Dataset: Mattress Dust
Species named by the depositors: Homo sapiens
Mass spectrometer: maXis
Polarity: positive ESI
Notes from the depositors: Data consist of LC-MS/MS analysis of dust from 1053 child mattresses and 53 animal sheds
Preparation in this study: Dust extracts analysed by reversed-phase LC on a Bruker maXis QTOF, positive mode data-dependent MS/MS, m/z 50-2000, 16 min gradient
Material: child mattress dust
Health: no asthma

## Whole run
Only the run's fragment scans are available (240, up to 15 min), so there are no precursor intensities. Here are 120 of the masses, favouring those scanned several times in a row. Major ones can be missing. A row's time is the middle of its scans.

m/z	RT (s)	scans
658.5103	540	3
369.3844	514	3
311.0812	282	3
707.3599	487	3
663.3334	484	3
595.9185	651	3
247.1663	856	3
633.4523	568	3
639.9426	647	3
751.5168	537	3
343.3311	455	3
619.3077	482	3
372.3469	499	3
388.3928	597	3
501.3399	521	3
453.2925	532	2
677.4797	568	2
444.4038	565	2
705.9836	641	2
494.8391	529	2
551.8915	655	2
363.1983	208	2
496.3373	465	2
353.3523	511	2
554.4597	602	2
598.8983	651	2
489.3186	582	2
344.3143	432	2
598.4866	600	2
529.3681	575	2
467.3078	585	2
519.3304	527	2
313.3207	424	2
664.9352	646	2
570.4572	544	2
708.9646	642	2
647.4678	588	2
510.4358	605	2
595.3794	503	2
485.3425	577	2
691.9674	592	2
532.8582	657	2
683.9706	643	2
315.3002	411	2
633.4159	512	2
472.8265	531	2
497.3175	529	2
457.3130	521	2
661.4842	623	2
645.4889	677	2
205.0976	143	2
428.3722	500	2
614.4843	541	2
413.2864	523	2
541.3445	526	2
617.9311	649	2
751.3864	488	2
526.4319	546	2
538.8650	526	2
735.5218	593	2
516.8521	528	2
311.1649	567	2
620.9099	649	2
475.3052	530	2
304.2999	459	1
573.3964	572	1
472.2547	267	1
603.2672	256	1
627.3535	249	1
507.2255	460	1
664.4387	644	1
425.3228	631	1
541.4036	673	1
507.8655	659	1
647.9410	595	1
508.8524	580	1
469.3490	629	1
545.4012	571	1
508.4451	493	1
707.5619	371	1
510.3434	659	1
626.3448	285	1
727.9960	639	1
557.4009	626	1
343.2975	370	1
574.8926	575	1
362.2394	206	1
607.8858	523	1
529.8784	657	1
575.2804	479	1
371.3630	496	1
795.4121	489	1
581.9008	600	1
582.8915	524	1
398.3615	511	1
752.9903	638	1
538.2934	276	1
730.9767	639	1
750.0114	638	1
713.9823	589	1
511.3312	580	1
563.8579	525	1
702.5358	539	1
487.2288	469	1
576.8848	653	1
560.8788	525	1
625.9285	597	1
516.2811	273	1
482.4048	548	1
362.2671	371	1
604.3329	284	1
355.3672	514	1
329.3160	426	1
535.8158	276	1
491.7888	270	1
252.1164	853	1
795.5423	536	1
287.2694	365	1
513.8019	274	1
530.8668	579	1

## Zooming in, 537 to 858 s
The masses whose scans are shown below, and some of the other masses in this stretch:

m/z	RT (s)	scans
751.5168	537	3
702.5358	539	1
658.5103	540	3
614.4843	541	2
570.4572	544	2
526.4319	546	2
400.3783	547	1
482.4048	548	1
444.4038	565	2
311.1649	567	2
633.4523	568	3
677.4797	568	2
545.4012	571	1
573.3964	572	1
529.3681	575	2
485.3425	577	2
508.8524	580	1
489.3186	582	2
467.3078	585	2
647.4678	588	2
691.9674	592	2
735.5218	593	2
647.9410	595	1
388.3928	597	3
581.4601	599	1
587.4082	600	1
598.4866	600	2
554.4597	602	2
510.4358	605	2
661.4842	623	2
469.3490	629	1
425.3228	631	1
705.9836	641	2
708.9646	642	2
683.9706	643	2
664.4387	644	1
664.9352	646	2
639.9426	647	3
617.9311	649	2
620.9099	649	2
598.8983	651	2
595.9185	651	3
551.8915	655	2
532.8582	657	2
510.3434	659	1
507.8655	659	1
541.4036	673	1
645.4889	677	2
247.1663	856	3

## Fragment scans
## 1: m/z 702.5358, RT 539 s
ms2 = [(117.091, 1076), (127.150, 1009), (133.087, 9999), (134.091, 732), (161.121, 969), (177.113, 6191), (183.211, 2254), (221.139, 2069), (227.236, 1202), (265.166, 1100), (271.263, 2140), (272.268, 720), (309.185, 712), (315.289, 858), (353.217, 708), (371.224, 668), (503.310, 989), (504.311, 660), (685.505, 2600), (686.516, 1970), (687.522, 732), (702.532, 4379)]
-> Assigned product ions: 685.505 C35H73O12+, 183.211 C13H27+. Ion C35H76NO12+, likely [M+NH4]+ of C35H72O12; structure open. Confidence 0.80. Likely class: Organooxygen compounds.
Chance of each structure for C35H72O12 [M+NH4]+:
CCCCCCCCCCCCCOCCOCCOCCOCCOCCOCCOCCOCCOCCOCCOCCO (32%)
CC(C)CCCCCCCCCCOCCOCCOCCOCCOCCOCCOCCOCCOCCOCCOCCO (4%)
none of these (64%)

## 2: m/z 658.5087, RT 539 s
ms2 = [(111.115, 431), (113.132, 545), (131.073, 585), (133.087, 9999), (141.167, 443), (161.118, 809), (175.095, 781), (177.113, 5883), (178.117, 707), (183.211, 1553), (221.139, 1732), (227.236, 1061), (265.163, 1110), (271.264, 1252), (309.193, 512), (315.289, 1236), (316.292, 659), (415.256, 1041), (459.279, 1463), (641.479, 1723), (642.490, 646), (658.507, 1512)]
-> Peaks explained: 641.479 C33H69O11+, 221.139 C10H21O5+. Tentatively C13-Alcohol-10-ethoxylate, CCCCCCCCCCCCCOCCOCCOCCOCCOCCOCCOCCOCCOCCOCCO or a related isomer (C33H68O11, [M+NH4]+). Confidence 0.52. Likely class: Organooxygen compounds.
Chance of each structure for C33H68O11 [M+NH4]+:
C13-Alcohol-10-ethoxylate, CCCCCCCCCCCCCOCCOCCOCCOCCOCCOCCOCCOCCOCCOCCO (41%)
CC(C)CCCCCCCCCCOCCOCCOCCOCCOCCOCCOCCOCCOCCOCCO (4%)
none of these (55%)

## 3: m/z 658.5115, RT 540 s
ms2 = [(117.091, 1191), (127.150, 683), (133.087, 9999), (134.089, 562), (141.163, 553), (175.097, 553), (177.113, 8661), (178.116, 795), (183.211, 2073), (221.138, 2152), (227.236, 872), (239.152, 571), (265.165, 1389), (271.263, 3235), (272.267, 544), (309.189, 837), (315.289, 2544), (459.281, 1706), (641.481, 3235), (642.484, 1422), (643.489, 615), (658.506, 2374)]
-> Fragments: 641.481 C33H69O11+, 459.281 C20H43O11+, 315.289 C19H39O3+, 271.263 C17H35O2+, 221.138 C10H21O5+, 183.211 C13H27+. Tentatively C13-Alcohol-10-ethoxylate, CCCCCCCCCCCCCOCCOCCOCCOCCOCCOCCOCCOCCOCCOCCO or a related isomer (C33H68O11, [M+NH4]+). Confidence 0.52.
Chance of each structure for C33H68O11 [M+NH4]+:
C13-Alcohol-10-ethoxylate, CCCCCCCCCCCCCOCCOCCOCCOCCOCCOCCOCCOCCOCCOCCO (41%)
CC(C)CCCCCCCCCCOCCOCCOCCOCCOCCOCCOCCOCCOCCOCCO (4%)
none of these (55%)

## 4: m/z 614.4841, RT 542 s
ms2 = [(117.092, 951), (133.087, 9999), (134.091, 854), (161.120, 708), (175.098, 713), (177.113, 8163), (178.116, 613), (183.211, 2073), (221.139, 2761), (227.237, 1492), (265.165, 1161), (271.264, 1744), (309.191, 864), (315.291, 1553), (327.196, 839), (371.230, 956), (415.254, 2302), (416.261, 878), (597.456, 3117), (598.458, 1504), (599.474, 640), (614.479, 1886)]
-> Fragment formulas: 597.456 C31H65O10+, 415.254 C18H39O10+, 315.291 C19H39O3+, 271.264 C17H35O2+, 221.139 C10H21O5+, 183.211 C13H27+. Tentatively CCCCCCCCCCCCCOCCOCCOCCOCCOCCOCCOCCOCCOCCO or a related isomer (C31H64O10, [M+NH4]+). Confidence 0.51. Likely class: Organooxygen compounds.
Chance of each structure for C31H64O10 [M+NH4]+:
CCCCCCCCCCCCCOCCOCCOCCOCCOCCOCCOCCOCCOCCO (37%)
CC(C)CCCCCCCCCCOCCOCCOCCOCCOCCOCCOCCOCCOCCO (6%)
CCCCCCCCCCC(C)COCCOCCOCCOCCOCCOCCOCCOCCOCCO (4%)
none of these (53%)

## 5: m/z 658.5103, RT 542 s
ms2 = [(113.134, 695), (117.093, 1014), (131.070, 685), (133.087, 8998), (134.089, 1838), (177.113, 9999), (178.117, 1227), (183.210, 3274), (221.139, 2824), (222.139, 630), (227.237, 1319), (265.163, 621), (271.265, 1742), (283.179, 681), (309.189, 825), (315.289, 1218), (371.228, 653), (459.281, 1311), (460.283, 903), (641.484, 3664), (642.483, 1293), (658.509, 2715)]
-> Fragments: 641.484 C33H69O11+, 183.210 C13H27+. Tentatively C13-Alcohol-10-ethoxylate, CCCCCCCCCCCCCOCCOCCOCCOCCOCCOCCOCCOCCOCCOCCO or a related isomer (C33H68O11, [M+NH4]+). Confidence 0.52.
Chance of each structure for C33H68O11 [M+NH4]+:
C13-Alcohol-10-ethoxylate, CCCCCCCCCCCCCOCCOCCOCCOCCOCCOCCOCCOCCOCCOCCO (41%)
CC(C)CCCCCCCCCCOCCOCCOCCOCCOCCOCCOCCOCCOCCOCCO (4%)
none of these (55%)

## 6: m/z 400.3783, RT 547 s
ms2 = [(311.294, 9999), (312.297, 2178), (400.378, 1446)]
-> Tentatively 2-hydroxyethyl-dimethyl-(2-octadecanoyloxyethyl)azanium, CCCCCCCCCCCCCCCCCC(=O)OCC[N+](C)(C)CCO or a related isomer (C24H50NO3, [M]+). Confidence 0.59.

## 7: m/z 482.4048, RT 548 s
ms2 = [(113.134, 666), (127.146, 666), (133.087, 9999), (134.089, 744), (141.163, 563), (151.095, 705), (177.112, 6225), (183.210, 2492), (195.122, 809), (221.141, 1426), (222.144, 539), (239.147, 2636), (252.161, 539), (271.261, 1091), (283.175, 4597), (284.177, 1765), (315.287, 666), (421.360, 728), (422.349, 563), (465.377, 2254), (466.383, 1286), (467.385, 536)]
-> Assigned ions: 283.175 C12H27O7+, 239.147 C10H23O6+, 183.210 C13H27+. Ion C25H56NO7+, likely [M+NH4]+ of C25H52O7; structure open. Confidence 0.85.
Chance of each structure for C25H52O7 [M+NH4]+:
CCCCCCCCCCCCCOCCOCCOCCOCCOCCOCCO (24%)
CCCCCCCCCCCC(C)OCCOCCOCCOCCOCCOCCO (in silico) (8%)
none of these (68%)

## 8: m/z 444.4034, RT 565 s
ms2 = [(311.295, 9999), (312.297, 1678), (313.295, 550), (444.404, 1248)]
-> Best ion formula, uncertain: C26H54NO4+. Confidence 0.68.
Chance of each structure for C26H54NO4 [M]+:
CCCCCCCCCCCCCCCCCC(=O)OCC[N+](C)(C)CCOCCO (in silico) (11%)
none of these (89%)

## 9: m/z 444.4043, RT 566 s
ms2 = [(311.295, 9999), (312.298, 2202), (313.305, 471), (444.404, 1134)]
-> Best ion formula, uncertain: C26H54NO4+. Confidence 0.68.
Chance of each structure for C26H54NO4 [M]+:
CCCCCCCCCCCCCCCCCC(=O)OCC[N+](C)(C)CCOCCO (in silico) (11%)
none of these (89%)

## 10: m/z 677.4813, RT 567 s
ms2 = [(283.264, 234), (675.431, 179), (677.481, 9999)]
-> Tentatively CCCCCCCCCCCCCCOCCOCCOCCOCCOCCOCCOCCOCCOCCOCCO or a related isomer (C34H70O11, [M+Na]+). Another ion of the same compound would help confirm this. Confidence 0.51.

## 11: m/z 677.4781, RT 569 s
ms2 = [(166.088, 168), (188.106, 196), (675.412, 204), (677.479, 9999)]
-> Composition C34H70NaO11+; not identified further. Another ion of the same compound would help confirm this.

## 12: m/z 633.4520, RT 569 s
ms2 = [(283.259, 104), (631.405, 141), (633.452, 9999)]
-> Best ion formula, uncertain: C32H66NaO10+. Another ion of the same compound would help confirm this.

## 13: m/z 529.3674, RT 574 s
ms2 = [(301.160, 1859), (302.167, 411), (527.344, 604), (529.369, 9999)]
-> Best ion formula, uncertain: C29H53O8+. This scan alone may not settle the call.

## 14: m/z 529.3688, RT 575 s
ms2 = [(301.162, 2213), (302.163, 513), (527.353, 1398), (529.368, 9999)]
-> Ion C29H53O8+, likely [M+H]+ of C29H52O8; structure open. This scan alone may not settle the call. Confidence 0.71.
Chance of each structure for C29H52O8 [M+H]+:
[3-hexanoyloxy-2,2-bis(hexanoyloxymethyl)propyl] hexanoate, CCCCCC(=O)OCC(COC(=O)CCCCC)(COC(=O)CCCCC)COC(=O)CCCCC (33%)
none of these (67%)

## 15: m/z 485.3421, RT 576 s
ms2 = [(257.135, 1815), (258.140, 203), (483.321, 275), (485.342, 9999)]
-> Best ion formula, uncertain: C34H45O2+. Confidence 0.53.
Chance of each structure for C34H44O2 [M+H]+:
1-[4-(2-phenylphenyl)phenyl]ethyl tetradecanoate, CCCCCCCCCCCCCC(=O)OC(C)c1ccc(-c2ccccc2-c2ccccc2)cc1 (33%)
none of these (67%)

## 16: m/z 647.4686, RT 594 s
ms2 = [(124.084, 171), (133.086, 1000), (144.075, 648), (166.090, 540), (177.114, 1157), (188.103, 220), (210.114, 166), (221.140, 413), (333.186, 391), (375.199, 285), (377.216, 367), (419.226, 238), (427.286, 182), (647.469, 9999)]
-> Fragments: 377.216 C16H34NaO8+, 375.199 C16H32NaO8+, 221.140 C10H21O5+. Ion C33H68NaO10+, likely [M+Na]+ of C33H68O10; structure open.

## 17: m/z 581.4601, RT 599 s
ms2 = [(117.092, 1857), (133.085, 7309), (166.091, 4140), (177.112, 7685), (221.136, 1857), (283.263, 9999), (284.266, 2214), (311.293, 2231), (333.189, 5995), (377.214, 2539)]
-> Peaks explained: 311.293 C20H39O2+, 283.263 C18H35O2+, 117.092 C6H13O2+. Best ion formula, uncertain: C31H65O9+. Confidence 0.69.
Chance of each structure for C31H64O9 [M+H]+:
CCCCCCCCCCCCCCCOCCOCCOCCOCCOCCOCCOCCOCCO (49%)
none of these (51%)

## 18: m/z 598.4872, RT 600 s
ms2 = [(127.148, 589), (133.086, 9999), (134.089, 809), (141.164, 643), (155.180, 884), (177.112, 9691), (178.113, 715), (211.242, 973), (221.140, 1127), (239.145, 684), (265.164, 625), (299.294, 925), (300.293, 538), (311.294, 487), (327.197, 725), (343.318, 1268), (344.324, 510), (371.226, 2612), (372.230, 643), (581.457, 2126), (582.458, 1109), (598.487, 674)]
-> Fragment formulas: 582.458 C30H64NO9+, 581.457 C31H65O9+, 371.226 C16H35O9+, 211.242 C15H31+. Tentatively CCCCCCCCCCCCCCCOCCOCCOCCOCCOCCOCCOCCOCCO or a related isomer (C31H64O9, [M+NH4]+). Confidence 0.51. Likely class: Organooxygen compounds.
Chance of each structure for C31H64O9 [M+NH4]+:
CCCCCCCCCCCCCCCOCCOCCOCCOCCOCCOCCOCCOCCO (41%)
none of these (59%)

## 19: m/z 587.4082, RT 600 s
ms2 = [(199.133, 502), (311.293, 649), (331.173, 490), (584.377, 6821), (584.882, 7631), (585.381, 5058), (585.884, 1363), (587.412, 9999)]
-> Best ion formula, uncertain: C30H60NaO9+. Another ion of the same compound would help confirm this. Some main peaks are unassigned, so the spectrum may be mixed.

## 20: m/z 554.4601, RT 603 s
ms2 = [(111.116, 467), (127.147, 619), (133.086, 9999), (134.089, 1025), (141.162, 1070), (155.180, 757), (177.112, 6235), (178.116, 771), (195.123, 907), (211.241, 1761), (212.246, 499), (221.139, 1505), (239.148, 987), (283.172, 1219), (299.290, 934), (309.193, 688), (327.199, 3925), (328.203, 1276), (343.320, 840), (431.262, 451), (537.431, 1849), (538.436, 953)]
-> Assigned ions: 538.436 C28H60NO8+, 537.431 C29H61O8+, 327.199 C14H31O8+, 239.148 C10H23O6+, 211.241 C15H31+, 141.162 C10H21+. Tentatively CCCCCCCCCCCCCCCOCCOCCOCCOCCOCCOCCOCCO or a related isomer (C29H60O8, [M+NH4]+). Confidence 0.54. Likely class: Organooxygen compounds.

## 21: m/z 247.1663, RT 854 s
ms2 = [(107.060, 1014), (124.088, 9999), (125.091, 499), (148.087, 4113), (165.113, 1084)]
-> Assigned product ions: 148.087 C8H10N3+, 124.088 C6H10N3+. Best ion formula, uncertain: C12H19N6+. Confidence 0.74.

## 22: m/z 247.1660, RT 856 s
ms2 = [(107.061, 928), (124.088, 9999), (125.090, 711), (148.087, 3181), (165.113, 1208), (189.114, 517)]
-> Best ion formula, uncertain: C12H19N6+. Confidence 0.74.

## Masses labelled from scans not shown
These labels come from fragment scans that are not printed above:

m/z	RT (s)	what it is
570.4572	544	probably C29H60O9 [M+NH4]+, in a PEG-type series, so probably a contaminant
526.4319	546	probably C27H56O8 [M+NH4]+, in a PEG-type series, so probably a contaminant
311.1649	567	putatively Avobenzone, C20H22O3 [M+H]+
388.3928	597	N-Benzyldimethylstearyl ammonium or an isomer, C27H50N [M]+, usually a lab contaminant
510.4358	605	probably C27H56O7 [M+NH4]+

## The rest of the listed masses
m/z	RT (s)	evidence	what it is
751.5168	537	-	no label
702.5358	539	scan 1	probably C35H72O12 [M+NH4]+, in a PEG-type series, so probably a contaminant
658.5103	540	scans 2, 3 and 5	tentatively C13-Alcohol-10-ethoxylate or an isomer, C33H68O11 [M+NH4]+, usually a lab contaminant
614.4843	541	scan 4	tentatively CCCCCCCCCCCCCOCCOCCOCCOCCOCCOCCOCCOCCOCCO or an isomer, C31H64O10 [M+NH4]+, usually a lab contaminant
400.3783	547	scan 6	tentatively 2-hydroxyethyl-dimethyl-(2-octadecanoyloxyethyl)azanium or an isomer, C24H50NO3 [M]+, usually a lab contaminant
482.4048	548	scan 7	probably C25H52O7 [M+NH4]+, in a PEG-type series, so probably a contaminant
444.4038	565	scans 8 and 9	tentatively C26H54NO4+
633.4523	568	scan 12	tentatively C32H66NaO10+
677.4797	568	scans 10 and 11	tentatively CCCCCCCCCCCCCCOCCOCCOCCOCCOCCOCCOCCOCCOCCOCCO or an isomer, C34H70O11 [M+Na]+, usually a lab contaminant
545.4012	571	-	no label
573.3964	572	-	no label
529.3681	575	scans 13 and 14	probably C29H52O8 [M+H]+
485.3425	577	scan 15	tentatively C34H45O2+
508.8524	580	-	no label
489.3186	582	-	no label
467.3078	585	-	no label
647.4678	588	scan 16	probably C33H68O10 [M+Na]+
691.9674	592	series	likely a PEG-type polymer or detergent, in a series 44.026 Da apart in neutral mass
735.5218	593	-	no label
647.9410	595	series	likely a PEG-type polymer or detergent, in a series 44.026 Da apart in neutral mass
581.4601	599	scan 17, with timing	probably [M+H]+ of the molecule that gives 598.4866 (tentatively CCCCCCCCCCCCCCCOCCOCCOCCOCCOCCOCCOCCOCCO or an isomer), usually a lab contaminant
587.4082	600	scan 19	tentatively C30H60NaO9+ (the spectrum may be mixed)
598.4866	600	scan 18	tentatively CCCCCCCCCCCCCCCOCCOCCOCCOCCOCCOCCOCCOCCO or an isomer, C31H64O9 [M+NH4]+, usually a lab contaminant
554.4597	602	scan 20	tentatively CCCCCCCCCCCCCCCOCCOCCOCCOCCOCCOCCOCCO or an isomer, C29H60O8 [M+NH4]+, usually a lab contaminant
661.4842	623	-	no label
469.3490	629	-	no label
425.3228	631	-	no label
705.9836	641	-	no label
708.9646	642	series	likely a PEG-type polymer or detergent, in a series 44.026 Da apart in neutral mass
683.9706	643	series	likely a PEG-type polymer or detergent, in a series 44.026 Da apart in neutral mass
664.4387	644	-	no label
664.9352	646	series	likely a PEG-type polymer or detergent, in a series 44.026 Da apart in neutral mass
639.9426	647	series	likely a PEG-type polymer or detergent, in a series 44.026 Da apart in neutral mass
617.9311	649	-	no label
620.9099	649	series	likely a PEG-type polymer or detergent, in a series 44.026 Da apart in neutral mass
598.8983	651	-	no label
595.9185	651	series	likely a PEG-type polymer or detergent, in a series 44.026 Da apart in neutral mass
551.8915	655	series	likely a PEG-type polymer or detergent, in a series 44.026 Da apart in neutral mass
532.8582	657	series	likely a PEG-type polymer or detergent, in a series 44.026 Da apart in neutral mass
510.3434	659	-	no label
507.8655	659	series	likely a PEG-type polymer or detergent, in a series 44.026 Da apart in neutral mass
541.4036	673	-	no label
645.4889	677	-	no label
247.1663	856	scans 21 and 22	tentatively C12H19N6+

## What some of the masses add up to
- At 600 s, 2 masses probably come from one molecule, tentatively CCCCCCCCCCCCCCCOCCOCCOCCOCCOCCOCCOCCOCCO or an isomer (C31H64O9), usually a lab contaminant: 598.4866 [M+NH4]+ and 581.4601 [M+H]+.